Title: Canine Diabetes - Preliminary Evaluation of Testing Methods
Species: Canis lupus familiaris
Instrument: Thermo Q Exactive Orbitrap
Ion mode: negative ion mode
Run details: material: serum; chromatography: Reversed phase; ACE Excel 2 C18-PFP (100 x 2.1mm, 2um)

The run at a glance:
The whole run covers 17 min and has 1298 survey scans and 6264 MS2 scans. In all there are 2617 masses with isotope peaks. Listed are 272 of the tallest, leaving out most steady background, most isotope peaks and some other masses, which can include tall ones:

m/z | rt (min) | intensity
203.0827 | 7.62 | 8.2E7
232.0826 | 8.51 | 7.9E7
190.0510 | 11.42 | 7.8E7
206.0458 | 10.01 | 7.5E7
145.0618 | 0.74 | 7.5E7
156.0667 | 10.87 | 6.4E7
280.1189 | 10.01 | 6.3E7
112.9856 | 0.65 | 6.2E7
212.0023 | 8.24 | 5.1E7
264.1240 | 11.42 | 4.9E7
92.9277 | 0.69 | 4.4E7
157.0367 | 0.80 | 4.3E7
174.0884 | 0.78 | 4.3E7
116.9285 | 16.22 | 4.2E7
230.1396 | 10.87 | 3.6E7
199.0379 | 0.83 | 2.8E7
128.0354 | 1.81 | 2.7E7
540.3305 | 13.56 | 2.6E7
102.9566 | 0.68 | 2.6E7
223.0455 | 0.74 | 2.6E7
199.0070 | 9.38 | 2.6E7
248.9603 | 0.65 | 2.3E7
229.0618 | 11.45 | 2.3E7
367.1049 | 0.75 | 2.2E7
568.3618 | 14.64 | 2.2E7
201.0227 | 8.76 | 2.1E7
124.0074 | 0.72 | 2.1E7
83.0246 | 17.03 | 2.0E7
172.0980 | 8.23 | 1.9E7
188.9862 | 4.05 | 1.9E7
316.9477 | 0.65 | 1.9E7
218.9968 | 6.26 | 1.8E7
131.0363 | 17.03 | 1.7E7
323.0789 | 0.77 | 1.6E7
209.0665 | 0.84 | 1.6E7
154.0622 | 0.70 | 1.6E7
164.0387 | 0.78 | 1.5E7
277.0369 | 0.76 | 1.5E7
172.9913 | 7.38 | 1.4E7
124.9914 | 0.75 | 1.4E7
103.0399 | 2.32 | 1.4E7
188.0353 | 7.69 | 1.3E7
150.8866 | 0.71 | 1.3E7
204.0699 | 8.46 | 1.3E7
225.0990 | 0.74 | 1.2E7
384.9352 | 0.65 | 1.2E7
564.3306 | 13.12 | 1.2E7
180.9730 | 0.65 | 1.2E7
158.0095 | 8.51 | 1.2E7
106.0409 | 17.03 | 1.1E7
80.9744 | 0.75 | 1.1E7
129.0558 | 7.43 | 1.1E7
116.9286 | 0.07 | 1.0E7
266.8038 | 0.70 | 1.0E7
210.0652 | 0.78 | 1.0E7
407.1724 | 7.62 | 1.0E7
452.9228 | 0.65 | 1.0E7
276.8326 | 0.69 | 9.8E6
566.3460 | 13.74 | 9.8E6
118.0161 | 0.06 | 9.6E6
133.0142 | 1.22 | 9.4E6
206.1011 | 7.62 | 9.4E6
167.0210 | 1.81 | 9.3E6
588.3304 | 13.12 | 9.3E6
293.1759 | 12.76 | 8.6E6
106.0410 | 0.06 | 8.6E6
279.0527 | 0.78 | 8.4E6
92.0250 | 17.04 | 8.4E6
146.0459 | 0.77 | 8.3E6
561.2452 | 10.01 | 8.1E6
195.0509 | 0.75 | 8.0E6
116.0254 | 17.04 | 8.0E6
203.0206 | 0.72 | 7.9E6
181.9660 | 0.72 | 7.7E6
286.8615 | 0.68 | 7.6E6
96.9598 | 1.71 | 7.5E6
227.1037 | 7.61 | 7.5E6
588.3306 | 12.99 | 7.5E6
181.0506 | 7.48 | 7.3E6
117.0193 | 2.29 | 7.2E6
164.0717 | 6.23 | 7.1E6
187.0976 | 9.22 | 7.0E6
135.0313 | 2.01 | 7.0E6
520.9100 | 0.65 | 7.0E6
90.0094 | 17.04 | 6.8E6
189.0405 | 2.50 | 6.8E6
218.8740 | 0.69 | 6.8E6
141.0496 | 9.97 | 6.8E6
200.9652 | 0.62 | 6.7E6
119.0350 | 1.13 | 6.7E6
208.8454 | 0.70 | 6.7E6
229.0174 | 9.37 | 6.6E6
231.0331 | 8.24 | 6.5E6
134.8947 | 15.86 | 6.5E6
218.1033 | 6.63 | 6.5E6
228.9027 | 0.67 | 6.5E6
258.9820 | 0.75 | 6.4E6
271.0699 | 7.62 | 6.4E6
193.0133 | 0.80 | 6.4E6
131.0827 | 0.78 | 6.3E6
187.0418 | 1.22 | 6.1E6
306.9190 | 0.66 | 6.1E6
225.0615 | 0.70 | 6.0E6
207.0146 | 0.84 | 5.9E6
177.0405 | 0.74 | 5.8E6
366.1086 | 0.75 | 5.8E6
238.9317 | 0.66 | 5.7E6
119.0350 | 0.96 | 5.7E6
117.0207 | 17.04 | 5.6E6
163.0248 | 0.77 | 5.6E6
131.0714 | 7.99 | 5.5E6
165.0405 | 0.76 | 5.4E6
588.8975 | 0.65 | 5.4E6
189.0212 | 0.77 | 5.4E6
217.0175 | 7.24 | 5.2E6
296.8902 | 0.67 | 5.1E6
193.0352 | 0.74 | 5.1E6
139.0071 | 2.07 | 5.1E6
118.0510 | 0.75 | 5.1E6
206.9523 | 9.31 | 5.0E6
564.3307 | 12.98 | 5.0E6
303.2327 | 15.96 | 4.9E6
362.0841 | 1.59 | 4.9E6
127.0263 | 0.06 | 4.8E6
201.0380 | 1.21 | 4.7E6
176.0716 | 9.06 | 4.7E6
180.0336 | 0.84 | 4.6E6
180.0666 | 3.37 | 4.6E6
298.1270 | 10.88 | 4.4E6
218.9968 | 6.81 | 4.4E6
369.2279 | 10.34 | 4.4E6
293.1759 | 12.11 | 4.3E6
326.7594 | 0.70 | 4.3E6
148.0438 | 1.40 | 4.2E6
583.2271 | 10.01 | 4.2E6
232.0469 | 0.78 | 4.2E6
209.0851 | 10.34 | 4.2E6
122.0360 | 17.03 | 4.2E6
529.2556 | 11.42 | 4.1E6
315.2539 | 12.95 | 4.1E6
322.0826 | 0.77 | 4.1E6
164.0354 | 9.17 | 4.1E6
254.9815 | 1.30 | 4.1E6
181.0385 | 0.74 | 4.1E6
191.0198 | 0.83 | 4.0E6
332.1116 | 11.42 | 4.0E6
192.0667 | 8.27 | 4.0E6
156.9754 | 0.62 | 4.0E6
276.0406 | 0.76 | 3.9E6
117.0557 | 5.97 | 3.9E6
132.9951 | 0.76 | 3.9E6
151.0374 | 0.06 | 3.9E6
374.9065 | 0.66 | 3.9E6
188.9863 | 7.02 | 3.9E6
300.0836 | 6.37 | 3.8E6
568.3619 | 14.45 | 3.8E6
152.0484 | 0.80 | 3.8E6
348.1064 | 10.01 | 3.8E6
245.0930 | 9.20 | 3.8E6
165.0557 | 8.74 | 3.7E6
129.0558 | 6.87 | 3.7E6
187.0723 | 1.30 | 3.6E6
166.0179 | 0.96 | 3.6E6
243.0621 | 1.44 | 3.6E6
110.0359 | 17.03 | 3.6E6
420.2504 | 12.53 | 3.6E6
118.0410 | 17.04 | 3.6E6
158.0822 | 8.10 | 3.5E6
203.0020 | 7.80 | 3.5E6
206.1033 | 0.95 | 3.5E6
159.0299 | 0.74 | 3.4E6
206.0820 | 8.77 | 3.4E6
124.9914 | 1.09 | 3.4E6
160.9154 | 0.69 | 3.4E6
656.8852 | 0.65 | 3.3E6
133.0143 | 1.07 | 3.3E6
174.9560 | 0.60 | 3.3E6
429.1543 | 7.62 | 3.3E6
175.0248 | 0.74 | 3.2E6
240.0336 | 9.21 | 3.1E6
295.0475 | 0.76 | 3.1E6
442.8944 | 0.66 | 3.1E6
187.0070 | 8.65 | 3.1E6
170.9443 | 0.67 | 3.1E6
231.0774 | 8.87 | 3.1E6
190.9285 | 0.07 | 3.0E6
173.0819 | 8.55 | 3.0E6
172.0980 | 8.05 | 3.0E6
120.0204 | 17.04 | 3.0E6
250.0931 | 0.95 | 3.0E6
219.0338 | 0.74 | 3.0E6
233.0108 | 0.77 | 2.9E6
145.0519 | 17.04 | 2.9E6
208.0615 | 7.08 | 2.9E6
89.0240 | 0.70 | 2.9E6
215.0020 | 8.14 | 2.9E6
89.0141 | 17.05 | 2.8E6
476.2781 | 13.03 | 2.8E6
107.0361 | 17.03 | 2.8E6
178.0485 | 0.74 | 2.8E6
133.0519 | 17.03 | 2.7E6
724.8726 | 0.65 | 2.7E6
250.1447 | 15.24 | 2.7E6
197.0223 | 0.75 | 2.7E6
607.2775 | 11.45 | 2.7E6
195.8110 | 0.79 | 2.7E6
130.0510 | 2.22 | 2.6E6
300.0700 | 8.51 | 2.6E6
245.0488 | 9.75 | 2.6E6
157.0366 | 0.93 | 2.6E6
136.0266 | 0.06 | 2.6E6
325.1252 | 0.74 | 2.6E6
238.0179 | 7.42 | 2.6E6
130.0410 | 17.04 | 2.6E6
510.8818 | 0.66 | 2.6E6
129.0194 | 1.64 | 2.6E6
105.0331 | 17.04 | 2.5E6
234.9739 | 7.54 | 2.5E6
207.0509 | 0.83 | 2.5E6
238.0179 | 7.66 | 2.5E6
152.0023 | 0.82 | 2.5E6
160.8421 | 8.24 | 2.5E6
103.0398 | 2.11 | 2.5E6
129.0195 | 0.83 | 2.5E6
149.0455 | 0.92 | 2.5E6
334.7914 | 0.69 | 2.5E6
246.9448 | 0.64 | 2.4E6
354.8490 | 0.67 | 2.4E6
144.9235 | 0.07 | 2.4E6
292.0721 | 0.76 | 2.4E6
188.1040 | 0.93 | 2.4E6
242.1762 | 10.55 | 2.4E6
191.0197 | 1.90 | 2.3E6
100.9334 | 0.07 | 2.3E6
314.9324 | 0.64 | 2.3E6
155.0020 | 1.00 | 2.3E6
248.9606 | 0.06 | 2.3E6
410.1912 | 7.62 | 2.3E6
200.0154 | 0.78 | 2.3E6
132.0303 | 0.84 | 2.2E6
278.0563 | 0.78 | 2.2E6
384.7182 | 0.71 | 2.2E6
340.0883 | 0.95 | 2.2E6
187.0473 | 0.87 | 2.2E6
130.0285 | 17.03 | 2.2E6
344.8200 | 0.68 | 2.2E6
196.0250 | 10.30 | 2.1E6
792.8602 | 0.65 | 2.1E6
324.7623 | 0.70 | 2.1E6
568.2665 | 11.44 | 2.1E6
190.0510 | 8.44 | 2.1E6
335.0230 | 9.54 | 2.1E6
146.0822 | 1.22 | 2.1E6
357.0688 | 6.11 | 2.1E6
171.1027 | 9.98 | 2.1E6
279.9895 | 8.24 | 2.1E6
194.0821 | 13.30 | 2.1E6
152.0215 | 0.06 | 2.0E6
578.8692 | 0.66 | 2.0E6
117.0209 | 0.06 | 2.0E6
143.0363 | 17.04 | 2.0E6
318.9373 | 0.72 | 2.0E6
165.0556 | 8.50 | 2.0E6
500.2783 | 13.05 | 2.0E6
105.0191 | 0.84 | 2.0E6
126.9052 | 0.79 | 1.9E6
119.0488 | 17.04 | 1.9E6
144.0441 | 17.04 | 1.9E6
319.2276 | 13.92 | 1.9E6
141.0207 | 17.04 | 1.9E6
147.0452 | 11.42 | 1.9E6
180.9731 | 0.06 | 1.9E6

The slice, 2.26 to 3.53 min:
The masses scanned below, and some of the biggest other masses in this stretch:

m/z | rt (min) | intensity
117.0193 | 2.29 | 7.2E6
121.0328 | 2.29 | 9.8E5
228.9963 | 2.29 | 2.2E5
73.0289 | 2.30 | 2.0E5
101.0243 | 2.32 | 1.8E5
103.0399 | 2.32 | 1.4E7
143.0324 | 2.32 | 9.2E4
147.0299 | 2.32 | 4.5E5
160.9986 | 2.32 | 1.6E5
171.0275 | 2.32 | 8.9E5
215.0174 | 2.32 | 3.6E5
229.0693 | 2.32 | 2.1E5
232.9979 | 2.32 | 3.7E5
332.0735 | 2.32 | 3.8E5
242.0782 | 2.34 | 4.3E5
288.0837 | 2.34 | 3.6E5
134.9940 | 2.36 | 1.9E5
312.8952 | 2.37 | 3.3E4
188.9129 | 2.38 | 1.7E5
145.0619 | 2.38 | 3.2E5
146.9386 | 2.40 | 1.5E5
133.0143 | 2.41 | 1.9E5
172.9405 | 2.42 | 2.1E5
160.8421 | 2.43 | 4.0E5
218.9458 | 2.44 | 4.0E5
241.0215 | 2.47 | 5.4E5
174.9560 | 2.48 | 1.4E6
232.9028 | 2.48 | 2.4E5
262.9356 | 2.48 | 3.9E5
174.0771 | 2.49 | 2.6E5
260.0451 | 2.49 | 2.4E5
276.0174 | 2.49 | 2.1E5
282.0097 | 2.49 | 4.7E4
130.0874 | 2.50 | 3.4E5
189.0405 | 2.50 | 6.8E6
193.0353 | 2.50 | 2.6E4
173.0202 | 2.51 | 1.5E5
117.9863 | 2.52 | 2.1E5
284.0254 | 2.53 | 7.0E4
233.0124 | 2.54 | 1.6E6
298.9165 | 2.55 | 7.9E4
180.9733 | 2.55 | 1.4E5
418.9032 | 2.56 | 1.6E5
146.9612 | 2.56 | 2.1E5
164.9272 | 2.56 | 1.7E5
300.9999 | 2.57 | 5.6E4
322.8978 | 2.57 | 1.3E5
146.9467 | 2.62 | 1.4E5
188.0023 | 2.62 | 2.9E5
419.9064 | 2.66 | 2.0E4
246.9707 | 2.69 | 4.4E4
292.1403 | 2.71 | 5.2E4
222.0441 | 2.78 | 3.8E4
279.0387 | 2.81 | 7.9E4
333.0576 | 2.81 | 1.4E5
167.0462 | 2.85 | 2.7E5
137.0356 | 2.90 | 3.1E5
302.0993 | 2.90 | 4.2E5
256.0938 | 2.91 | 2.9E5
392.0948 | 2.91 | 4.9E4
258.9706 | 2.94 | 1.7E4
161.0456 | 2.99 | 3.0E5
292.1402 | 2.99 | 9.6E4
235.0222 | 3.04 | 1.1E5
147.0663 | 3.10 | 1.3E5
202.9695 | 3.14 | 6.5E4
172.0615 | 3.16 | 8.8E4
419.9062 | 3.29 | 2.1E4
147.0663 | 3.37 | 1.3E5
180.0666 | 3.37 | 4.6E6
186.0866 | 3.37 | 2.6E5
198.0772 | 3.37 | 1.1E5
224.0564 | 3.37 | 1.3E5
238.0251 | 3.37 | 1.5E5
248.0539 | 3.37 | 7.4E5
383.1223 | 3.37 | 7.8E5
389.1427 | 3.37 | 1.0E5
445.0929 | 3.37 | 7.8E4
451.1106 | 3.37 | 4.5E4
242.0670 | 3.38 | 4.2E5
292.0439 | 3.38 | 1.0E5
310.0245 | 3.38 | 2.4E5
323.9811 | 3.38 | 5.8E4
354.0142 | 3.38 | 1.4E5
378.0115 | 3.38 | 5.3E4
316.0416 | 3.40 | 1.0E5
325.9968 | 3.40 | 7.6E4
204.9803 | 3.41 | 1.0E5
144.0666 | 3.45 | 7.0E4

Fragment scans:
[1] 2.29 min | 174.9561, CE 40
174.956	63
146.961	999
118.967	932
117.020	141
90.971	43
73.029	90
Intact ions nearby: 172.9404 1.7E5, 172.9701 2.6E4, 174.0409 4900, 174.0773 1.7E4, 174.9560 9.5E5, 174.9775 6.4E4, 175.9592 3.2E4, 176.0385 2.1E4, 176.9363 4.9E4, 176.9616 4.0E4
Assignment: Probably not a sample metabolite as such: calcium adduct ion, CaC3H3O6-. Estimated probability 0.89.

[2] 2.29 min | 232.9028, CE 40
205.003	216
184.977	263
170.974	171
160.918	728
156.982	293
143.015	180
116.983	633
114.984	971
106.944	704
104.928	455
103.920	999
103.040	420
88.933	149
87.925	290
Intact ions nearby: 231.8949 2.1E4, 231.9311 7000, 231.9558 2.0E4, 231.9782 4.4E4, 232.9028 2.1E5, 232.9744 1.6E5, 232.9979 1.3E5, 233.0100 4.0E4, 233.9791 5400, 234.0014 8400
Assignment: Reads as inorganic or metal-containing ion. Estimated probability 0.80. The spectrum may be mixed.

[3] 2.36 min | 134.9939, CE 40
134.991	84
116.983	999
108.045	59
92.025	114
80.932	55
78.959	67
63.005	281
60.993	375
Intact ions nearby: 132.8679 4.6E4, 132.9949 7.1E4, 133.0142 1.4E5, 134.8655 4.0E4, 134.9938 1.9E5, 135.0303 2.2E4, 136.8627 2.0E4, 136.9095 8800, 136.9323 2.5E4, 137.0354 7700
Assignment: Best ion formula, uncertain: C3H3O6-. Estimated probability 0.51.
Fragment ions:
60.993 CHO3- loss of C2H2O3
116.983 C3HO5- loss of H2O

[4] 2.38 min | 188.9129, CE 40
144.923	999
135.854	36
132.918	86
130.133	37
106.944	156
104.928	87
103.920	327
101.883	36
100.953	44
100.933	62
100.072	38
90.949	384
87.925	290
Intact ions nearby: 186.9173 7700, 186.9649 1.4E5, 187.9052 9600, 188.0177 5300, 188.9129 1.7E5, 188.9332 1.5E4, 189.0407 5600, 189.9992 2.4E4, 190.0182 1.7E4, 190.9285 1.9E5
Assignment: Reads as inorganic or metal-containing ion. Estimated probability 0.80.

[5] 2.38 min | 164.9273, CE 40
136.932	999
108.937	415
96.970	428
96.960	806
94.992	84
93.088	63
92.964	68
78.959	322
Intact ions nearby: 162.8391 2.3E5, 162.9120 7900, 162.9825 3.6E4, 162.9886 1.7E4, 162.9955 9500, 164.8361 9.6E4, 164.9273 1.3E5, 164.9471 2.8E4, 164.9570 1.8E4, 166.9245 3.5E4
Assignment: Reads as inorganic or metal-containing ion. Estimated probability 0.80. The spectrum may be mixed.

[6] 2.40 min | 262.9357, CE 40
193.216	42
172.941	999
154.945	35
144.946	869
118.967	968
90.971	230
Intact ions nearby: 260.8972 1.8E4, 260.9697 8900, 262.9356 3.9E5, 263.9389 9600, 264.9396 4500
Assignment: Reads as inorganic or metal-containing ion. Estimated probability 0.80.

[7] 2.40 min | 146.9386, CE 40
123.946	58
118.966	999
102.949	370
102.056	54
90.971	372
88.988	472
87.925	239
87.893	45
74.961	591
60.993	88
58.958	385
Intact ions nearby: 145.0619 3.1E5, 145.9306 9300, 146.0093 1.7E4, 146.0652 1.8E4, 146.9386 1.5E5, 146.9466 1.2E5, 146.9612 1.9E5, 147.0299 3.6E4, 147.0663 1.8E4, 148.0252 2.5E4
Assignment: Reads as inorganic or metal-containing ion. Estimated probability 0.80. The spectrum may be mixed.

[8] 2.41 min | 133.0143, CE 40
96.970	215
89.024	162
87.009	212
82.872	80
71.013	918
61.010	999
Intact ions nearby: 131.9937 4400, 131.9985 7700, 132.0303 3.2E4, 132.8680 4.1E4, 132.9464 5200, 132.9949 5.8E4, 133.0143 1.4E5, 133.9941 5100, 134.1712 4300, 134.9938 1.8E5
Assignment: The ion is C4H5O5-. Estimated probability 1.00.
Fragment ions:
71.013 C3H3O2- loss of CH2O3
87.009 C3H3O3- loss of CH2O2
89.024 C3H5O3- loss of CO2

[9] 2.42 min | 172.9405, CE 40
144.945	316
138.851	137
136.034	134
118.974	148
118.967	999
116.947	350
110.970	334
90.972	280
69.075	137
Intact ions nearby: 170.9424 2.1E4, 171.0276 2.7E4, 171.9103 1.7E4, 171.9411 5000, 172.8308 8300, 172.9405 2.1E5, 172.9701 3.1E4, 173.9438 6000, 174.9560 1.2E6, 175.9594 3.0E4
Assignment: Reads as inorganic or metal-containing ion. Estimated probability 0.80.

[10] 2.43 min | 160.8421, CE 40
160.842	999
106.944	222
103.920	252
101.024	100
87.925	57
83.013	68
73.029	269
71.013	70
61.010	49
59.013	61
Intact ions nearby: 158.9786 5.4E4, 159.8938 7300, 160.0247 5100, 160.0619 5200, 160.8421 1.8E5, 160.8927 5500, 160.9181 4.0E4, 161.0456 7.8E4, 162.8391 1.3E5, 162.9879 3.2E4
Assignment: Reads as inorganic or metal-containing ion. Estimated probability 0.80.

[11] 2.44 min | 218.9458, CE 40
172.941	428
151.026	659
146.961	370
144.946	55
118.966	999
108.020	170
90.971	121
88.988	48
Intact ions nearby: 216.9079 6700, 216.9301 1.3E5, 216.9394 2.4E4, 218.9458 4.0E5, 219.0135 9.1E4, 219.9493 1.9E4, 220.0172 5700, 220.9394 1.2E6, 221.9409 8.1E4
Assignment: Reads as inorganic or metal-containing ion. Estimated probability 0.80.

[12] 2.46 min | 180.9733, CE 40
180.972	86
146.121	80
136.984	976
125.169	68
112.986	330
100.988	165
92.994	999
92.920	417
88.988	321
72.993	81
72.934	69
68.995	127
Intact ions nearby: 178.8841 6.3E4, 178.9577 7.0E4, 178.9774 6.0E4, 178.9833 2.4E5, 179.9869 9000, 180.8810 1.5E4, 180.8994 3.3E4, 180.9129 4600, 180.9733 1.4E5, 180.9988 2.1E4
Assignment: Reads as inorganic or metal-containing ion. Estimated probability 0.80.

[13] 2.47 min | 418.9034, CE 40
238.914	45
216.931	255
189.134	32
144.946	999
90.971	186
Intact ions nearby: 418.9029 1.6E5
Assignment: Reads as inorganic or metal-containing ion. Estimated probability 0.80.

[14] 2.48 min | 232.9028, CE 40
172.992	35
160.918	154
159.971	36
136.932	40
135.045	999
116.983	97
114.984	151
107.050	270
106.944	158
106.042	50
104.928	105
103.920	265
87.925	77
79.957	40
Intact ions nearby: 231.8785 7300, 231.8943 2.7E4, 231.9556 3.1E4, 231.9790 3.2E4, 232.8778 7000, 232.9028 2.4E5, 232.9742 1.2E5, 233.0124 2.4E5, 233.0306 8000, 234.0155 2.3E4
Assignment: Reads as inorganic or metal-containing ion. This scan alone may not settle the call. Estimated probability 0.78. The spectrum may be mixed.

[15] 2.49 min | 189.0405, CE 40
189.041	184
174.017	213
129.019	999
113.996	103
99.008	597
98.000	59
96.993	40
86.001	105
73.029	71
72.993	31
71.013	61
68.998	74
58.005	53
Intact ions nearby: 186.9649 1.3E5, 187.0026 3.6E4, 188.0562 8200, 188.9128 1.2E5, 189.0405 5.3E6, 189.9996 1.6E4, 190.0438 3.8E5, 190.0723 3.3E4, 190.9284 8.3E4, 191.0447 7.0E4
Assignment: The ion is C7H9O6-. Another ion of the same compound would help confirm this. Estimated probability 0.93.
Fragment ions:
68.998 C3HO2- loss of C4H8O4
71.013 C3H3O2- loss of C4H6O4
73.029 C3H5O2- loss of C4H4O4
96.993 C4HO3- loss of C3H8O3
99.008 C4H3O3- loss of C3H6O3
113.996 C4H2O4-•
129.019 C5H5O4- loss of C2H4O2
174.017 C6H6O6-•
189.041 precursor

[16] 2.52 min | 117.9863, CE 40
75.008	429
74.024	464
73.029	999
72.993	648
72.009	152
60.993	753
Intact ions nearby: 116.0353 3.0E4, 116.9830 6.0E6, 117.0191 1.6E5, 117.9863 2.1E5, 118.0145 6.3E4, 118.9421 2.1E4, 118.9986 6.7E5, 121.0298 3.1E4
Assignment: The ion is C3HO5-. The selected precursor is its M+1 isotope peak.

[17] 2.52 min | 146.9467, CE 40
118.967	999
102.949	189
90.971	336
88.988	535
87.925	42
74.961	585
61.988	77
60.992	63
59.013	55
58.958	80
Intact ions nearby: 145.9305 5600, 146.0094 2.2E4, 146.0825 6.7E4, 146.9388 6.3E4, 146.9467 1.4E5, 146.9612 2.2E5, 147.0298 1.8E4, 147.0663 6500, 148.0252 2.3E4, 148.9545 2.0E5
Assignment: Reads as inorganic or metal-containing ion. Estimated probability 0.80. The spectrum may be mixed.

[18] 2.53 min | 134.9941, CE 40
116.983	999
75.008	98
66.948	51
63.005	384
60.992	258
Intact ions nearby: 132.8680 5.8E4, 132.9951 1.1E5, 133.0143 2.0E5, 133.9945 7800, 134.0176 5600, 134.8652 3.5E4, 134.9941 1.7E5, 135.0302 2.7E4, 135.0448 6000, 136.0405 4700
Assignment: Best ion formula, uncertain: C3H3O6-. Estimated probability 0.51.
Fragment ions:
60.992 CHO3- loss of C2H2O3
116.983 C3HO5- loss of H2O

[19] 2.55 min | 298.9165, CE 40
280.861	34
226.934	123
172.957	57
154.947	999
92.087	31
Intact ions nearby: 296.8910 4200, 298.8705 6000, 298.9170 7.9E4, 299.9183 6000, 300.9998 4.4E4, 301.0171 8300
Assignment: Reads as inorganic or metal-containing ion. Estimated probability 0.80.

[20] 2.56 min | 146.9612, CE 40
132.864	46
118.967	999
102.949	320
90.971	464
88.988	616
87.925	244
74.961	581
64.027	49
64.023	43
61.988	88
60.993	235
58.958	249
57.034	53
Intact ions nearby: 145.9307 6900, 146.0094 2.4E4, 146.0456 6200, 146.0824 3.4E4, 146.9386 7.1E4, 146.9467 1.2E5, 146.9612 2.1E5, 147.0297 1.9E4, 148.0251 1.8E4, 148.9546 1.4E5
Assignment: Reads as inorganic or metal-containing ion. Estimated probability 0.80. The spectrum may be mixed.

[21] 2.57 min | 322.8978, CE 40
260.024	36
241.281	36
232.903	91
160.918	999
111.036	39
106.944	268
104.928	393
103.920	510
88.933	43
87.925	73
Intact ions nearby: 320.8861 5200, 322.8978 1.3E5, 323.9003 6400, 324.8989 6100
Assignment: Reads as inorganic or metal-containing ion. Estimated probability 0.80.

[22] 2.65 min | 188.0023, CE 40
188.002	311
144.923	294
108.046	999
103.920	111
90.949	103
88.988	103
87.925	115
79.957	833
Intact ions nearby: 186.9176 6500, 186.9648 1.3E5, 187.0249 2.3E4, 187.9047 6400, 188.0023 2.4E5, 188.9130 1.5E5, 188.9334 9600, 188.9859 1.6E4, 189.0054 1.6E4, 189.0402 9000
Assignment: C6H6NO4S-; most likely C6H7NO4S as [M-H]-. No structure assigned. Estimated probability 0.99.
Ranked candidates for C6H7NO4S [M-H]-:
(3-aminophenyl) hydrogen sulfate, Nc1cccc(OS(=O)(=O)O)c1: 4%
4-aminophenyl hydrogen sulfate, Nc1ccc(OS(=O)(=O)O)cc1: 4%
2-Aminophenyl sulfate, Nc1ccccc1OS(=O)(=O)O: 4%
not listed: 88%
Fragment ions:
88.988 C2HO4- loss of C4H5NS
108.046 C6H6NO- loss of SO3
188.002 precursor

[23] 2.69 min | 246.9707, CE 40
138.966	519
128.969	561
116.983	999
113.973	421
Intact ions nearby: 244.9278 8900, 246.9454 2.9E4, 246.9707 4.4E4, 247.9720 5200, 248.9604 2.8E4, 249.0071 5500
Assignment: Reads as inorganic or metal-containing ion. Estimated probability 0.65.

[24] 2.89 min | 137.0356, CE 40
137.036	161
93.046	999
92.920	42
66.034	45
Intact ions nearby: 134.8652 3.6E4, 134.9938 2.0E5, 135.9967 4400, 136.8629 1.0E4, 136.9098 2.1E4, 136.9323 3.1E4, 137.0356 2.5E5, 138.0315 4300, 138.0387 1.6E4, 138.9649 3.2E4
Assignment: C6H5N2O2-; most likely C6H6N2O2 as [M-H]-. No structure assigned. Estimated probability 0.99.
Ranked candidates for C6H6N2O2 [M-H]-:
Urocanic acid, O=C(O)C=Cc1cnc[nH]1: 14%
2-aminonicotinic acid, Nc1ncccc1C(=O)O: 11%
6-aminonicotinic acid, Nc1ccc(C(=O)O)cn1: 5%
4H-diazepine-5-carboxylic acid, O=C(O)C1=CC=NN=CC1: 5%
not listed: 65%
Fragment ions:
66.034 C4H4N- loss of C2HNO2
93.046 C5H5N2- loss of CO2
137.036 precursor

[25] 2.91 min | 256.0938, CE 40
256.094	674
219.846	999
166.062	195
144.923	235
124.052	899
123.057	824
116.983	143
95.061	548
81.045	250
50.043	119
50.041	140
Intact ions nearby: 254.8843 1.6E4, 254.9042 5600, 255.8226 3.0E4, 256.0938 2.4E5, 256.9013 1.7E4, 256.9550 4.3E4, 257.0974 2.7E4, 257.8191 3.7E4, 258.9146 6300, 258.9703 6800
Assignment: [M-H]- of C10H15N3O5; best candidate, uncertain: 5-Methylcytidine, Cc1cn(C2OC(CO)C(O)C2O)c(=O)nc1N. Estimated probability 0.62.
Ranked candidates for C10H15N3O5 [M-H]-:
5-Methylcytidine, Cc1cn(C2OC(CO)C(O)C2O)c(=O)nc1N: 62%
Cc1cn(C2OCC(O)C(O)C2O)c(=O)nc1N: 5%
not listed: 33%
Fragment ions:
81.045 C4H5N2- loss of C6H9NO5
95.061 C5H7N2- loss of C5H7NO5
116.983 C3HO5- loss of C7H13N3
123.057 C6H7N2O- loss of C4H7NO4
124.052 C5H6N3O- loss of C5H8O4
166.062 C7H8N3O2- loss of C3H6O3
256.094 precursor

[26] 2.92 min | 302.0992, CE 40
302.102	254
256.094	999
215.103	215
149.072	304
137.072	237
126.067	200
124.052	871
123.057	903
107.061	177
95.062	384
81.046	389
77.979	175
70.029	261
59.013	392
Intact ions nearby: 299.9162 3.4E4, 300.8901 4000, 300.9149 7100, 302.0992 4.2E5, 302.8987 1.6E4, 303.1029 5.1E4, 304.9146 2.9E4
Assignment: Elutes with scan 25, and together they fit one molecule, C10H15N3O5, as [M-H]- there and [M+HCOO]- here. That would make the ion C11H16N3O7-.
Fragment ions:
59.013 C2H3O2-
70.029 C3H4NO-
81.046 C4H5N2-
95.062 C5H7N2-
107.061 C6H7N2- loss of C5H9NO7
123.057 C6H7N2O- loss of C5H9NO6
124.052 C5H6N3O- loss of C6H10O6
126.067 C5H8N3O- loss of C6H8O6
137.072 C7H9N2O- loss of C4H7NO6
149.072 C8H9N2O- loss of C3H7NO6
215.103 C9H15N2O4- loss of C2HNO3
256.094 C10H14N3O5- loss of CH2O2
302.102 precursor

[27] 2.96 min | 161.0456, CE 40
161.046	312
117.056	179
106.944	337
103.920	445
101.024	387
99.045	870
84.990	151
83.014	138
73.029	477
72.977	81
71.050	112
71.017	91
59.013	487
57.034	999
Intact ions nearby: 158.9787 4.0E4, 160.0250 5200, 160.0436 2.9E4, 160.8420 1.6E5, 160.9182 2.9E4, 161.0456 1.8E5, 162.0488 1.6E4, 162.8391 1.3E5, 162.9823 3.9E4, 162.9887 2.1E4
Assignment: The ion is C6H9O5-. Estimated probability 1.00.
Fragment ions:
57.034 C3H5O- loss of C3H4O4
59.013 C2H3O2- loss of C4H6O3
71.050 C4H7O- loss of C2H2O4
73.029 C3H5O2- loss of C3H4O3
83.014 C4H3O2- loss of C2H6O3
99.045 C5H7O2- loss of CH2O3
101.024 C4H5O3- loss of C2H4O2
117.056 C5H9O3- loss of CO2
161.046 precursor

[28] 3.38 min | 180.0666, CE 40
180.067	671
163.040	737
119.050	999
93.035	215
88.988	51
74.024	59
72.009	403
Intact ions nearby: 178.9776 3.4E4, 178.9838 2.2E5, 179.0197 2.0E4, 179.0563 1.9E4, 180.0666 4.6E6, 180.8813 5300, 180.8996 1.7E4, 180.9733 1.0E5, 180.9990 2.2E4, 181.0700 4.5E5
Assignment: [M-H]- of Tyrosine (C9H11NO3); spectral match. NC(Cc1ccc(O)cc1)C(=O)O.
Fragment ions:
72.009 C2H2NO2- loss of C7H8O
74.024 C2H4NO2- glycinate
93.035 C6H5O- loss of C3H5NO2
119.050 C8H7O- loss of CH3NO2
163.040 C9H7O3- loss of NH3
180.067 precursor

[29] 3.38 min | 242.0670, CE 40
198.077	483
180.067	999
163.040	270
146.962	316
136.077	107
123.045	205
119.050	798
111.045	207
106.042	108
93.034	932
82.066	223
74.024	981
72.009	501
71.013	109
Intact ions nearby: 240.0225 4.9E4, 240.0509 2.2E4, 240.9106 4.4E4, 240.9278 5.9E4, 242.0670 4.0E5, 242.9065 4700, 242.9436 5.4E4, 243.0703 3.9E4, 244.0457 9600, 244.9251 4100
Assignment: The ion is C10H12NO6-. Estimated probability 1.00.
Fragment ions:
71.013 C3H3O2- loss of C7H9NO4
72.009 C2H2NO2- loss of C8H10O4
74.024 C2H4NO2- loss of C8H8O4
82.066 C5H8N- loss of C5H4O6
93.034 C6H5O- loss of C4H7NO5
106.042 C7H6O-•
111.045 C6H7O2- loss of C4H5NO4
119.050 C8H7O- loss of C2H5NO5
123.045 C7H7O2- loss of C3H5NO4
136.077 C8H10NO- loss of C2H2O5
163.040 C9H7O3- loss of CH5NO3
180.067 C9H10NO3- loss of CH2O3
198.077 C9H12NO4- loss of CO2

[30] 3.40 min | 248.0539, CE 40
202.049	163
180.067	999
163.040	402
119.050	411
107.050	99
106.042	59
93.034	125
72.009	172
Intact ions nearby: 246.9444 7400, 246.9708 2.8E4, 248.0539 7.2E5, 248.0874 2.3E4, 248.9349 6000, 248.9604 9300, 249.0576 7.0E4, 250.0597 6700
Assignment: Appears at about the same time as scan 28, and together they fit one molecule, C9H11NO3, as [M-H]- there and [M-H+HCOONa]- here. The ion is then C10H11NNaO5-.
Fragment ions:
72.009 C2H2NO2- loss of C8H9NaO3
93.034 C6H5O- loss of C4H6NNaO4
107.050 C7H7O- loss of C3H4NNaO4
119.050 C8H7O- loss of C2H4NNaO4
163.040 C9H7O3- loss of CH4NNaO2
180.067 C9H10NO3- loss of CHNaO2
202.049 C9H9NNaO3- loss of CH2O2

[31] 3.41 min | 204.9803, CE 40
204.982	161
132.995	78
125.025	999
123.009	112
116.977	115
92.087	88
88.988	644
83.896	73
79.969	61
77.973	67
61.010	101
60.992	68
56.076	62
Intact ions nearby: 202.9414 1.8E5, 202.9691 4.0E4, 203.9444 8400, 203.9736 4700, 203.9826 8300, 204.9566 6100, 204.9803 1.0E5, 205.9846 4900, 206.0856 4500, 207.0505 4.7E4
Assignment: Precursor loses SO3 to 125.025.

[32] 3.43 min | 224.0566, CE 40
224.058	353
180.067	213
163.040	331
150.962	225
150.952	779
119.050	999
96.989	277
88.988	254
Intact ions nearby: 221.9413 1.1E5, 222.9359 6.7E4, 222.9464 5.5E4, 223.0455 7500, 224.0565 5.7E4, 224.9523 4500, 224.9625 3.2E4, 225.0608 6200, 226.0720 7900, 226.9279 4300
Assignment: Best ion formula, uncertain: C10H10NO5-. Estimated probability 0.68.
Fragment ions:
88.988 C2HO4- loss of C8H9NO
119.050 C8H7O- loss of C2H3NO4
163.040 C9H7O3- loss of CH3NO2
180.067 C9H10NO3- loss of CO2
224.058 precursor

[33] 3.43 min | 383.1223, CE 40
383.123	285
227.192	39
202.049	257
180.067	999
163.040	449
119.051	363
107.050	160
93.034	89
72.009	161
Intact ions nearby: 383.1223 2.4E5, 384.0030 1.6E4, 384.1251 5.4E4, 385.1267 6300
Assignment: Appears at about the same time as scan 28, and together they fit one molecule, C9H11NO3, as [M-H]- there and [2M+Na-2H]- here. C9H11NO3, [2M+Na-2H]-: Tyrosine or an isomer (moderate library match). C(=O)(O)C(N)Cc1ccc(O)cc1. Compound class: Carboxylic acids and derivatives.
Fragment ions:
72.009 C2H2NO2-
93.034 C6H5O-
119.051 C8H7O-
163.040 C9H7O3-
180.067 C9H10NO3-
202.049 C9H9NNaO3- loss of C9H11NO3
383.123 precursor

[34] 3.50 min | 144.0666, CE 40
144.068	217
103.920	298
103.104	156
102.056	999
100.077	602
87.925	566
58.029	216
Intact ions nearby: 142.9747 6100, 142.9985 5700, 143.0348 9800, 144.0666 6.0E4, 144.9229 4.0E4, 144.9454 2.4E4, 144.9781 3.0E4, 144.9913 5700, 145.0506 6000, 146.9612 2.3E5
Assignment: C6H10NO3-; most likely C6H11NO3 as [M-H]-. No structure assigned. Estimated probability 0.94. Likely class: Carboxylic acids and derivatives.
Ranked candidates for C6H11NO3 [M-H]-:
4-acetamidobutanoate, CC(=O)NCCCC(=O)O: 49%
2-acetamidobutanoic acid, CCC(NC(C)=O)C(=O)O: 5%
not listed: 46%
Fragment ions:
58.029 C2H4NO- loss of C4H6O2
100.077 C5H10NO- loss of CO2
102.056 C4H8NO2- loss of C2H2O
144.068 precursor

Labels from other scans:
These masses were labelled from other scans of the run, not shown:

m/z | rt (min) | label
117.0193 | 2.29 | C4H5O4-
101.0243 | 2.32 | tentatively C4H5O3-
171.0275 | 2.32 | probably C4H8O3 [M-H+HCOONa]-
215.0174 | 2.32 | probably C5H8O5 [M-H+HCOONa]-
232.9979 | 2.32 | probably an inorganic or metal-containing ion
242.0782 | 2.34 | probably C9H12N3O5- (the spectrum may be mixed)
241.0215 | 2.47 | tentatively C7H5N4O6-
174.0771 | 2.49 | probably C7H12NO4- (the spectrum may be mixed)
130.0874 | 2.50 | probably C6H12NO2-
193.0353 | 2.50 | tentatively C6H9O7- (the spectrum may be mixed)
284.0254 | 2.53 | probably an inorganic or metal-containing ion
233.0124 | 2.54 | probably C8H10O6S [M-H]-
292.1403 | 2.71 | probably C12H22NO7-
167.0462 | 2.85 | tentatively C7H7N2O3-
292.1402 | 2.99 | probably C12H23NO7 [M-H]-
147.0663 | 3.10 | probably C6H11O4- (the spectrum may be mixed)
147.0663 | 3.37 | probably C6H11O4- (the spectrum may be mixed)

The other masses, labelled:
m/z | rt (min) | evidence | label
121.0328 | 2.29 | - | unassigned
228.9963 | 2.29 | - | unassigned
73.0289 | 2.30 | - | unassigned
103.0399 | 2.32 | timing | probably [M-H]- of the molecule that gives 171.0275 (C4H8O3)
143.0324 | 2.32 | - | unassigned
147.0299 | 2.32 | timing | probably [M-H]- of the molecule that gives 215.0174 (C5H8O5)
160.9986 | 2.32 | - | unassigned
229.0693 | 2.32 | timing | probably [2M+Na-2H]- of the molecule that gives 171.0275 (C4H8O3)
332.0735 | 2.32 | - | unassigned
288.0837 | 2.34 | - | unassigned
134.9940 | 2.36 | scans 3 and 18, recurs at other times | tentatively C3H3O6- (perhaps background, or a peak's tail)
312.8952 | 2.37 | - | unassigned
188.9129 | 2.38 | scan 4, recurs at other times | probably an inorganic or metal-containing ion (perhaps background, or a peak's tail)
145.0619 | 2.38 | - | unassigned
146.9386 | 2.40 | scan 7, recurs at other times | probably an inorganic or metal-containing ion (perhaps background, or a peak's tail)
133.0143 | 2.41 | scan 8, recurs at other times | C4H5O5- (perhaps background, or a peak's tail)
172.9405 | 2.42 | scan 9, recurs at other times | probably an inorganic or metal-containing ion (perhaps background, or a peak's tail)
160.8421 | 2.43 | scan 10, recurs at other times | probably an inorganic or metal-containing ion (perhaps background, or a peak's tail)
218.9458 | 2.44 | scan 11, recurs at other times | probably an inorganic or metal-containing ion (perhaps background, or a peak's tail)
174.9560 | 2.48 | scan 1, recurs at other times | probably a calcium adduct ion (perhaps background, or a peak's tail)
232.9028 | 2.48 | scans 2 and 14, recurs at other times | probably an inorganic or metal-containing ion (perhaps background, or a peak's tail)
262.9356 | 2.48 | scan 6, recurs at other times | probably an inorganic or metal-containing ion (perhaps background, or a peak's tail)
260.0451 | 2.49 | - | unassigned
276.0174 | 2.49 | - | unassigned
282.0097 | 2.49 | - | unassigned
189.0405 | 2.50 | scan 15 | probably C7H9O6-
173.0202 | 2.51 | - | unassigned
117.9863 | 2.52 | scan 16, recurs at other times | perhaps an isotope peak of C3HO5- (perhaps background, or a peak's tail)
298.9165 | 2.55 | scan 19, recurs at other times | probably an inorganic or metal-containing ion (perhaps background, or a peak's tail)
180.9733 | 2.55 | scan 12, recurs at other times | probably an inorganic or metal-containing ion (perhaps background, or a peak's tail)
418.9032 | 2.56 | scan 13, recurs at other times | probably an inorganic or metal-containing ion (perhaps background, or a peak's tail)
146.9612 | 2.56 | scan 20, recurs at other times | probably an inorganic or metal-containing ion (perhaps background, or a peak's tail)
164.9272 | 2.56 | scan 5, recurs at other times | probably an inorganic or metal-containing ion (perhaps background, or a peak's tail)
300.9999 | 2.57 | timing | probably [M-H+HCOONa]- of the molecule that gives 233.0124 (C8H10O6S)
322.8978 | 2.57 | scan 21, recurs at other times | probably an inorganic or metal-containing ion (perhaps background, or a peak's tail)
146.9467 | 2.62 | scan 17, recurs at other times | probably an inorganic or metal-containing ion (perhaps background, or a peak's tail)
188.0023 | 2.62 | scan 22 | probably C6H7NO4S [M-H]-
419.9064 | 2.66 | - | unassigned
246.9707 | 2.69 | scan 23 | probably an inorganic or metal-containing ion
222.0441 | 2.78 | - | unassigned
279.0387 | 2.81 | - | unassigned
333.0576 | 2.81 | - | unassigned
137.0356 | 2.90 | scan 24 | probably C6H6N2O2 [M-H]-
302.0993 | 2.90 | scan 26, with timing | probably [M+HCOO]- of the molecule that gives 256.0938 (tentatively 5-Methylcytidine)
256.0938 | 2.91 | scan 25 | tentatively 5-Methylcytidine, C10H15N3O5 [M-H]-
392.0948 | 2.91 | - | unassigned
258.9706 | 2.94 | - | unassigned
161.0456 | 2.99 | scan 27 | C6H9O5-
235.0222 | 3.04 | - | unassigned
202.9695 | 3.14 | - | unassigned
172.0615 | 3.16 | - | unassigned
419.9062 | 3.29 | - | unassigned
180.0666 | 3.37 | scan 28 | putatively Tyrosine, C9H11NO3 [M-H]-
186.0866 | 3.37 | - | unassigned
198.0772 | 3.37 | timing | probably an in-source fragment of the molecule that gives 242.0670 (C10H12NO6-)
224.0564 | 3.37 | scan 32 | tentatively C10H10NO5-
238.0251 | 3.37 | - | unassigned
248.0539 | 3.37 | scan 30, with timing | probably [M-H+HCOONa]- of the molecule that gives 180.0666 (putatively Tyrosine)
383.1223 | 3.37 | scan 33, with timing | probably [2M+Na-2H]- of the molecule that gives 180.0666 (putatively Tyrosine)
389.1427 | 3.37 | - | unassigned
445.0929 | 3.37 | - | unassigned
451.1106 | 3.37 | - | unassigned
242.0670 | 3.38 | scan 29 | C10H12NO6-
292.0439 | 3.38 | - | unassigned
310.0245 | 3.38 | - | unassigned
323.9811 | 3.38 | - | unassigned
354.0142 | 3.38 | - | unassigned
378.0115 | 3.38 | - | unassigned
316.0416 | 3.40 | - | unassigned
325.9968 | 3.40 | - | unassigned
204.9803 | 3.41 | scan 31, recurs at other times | unassigned (perhaps background, or a peak's tail)
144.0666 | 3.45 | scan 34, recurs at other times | probably C6H11NO3 [M-H]- (perhaps background, or a peak's tail)

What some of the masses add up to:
- At 2.32 min, 3 masses probably come from one molecule, C4H8O3: 171.0275 [M-H+HCOONa]-, 103.0399 [M-H]- and 229.0693 [2M+Na-2H]-.
- At 2.32 min, 2 masses probably come from one molecule, C5H8O5: 215.0174 [M-H+HCOONa]- and 147.0299 [M-H]-.
- At 2.54 min, 2 masses probably come from one molecule, C8H10O6S: 233.0124 [M-H]- and 300.9999 [M-H+HCOONa]-.
- At 2.91 min, 2 masses probably come from one molecule, tentatively 5-Methylcytidine (C10H15N3O5): 256.0938 [M-H]- and 302.0993 [M+HCOO]-.
- At 3.37 min, 3 masses probably come from one molecule, putatively Tyrosine (C9H11NO3): 180.0666 [M-H]-, 248.0539 [M-H+HCOONa]- and 383.1223 [2M+Na-2H]-.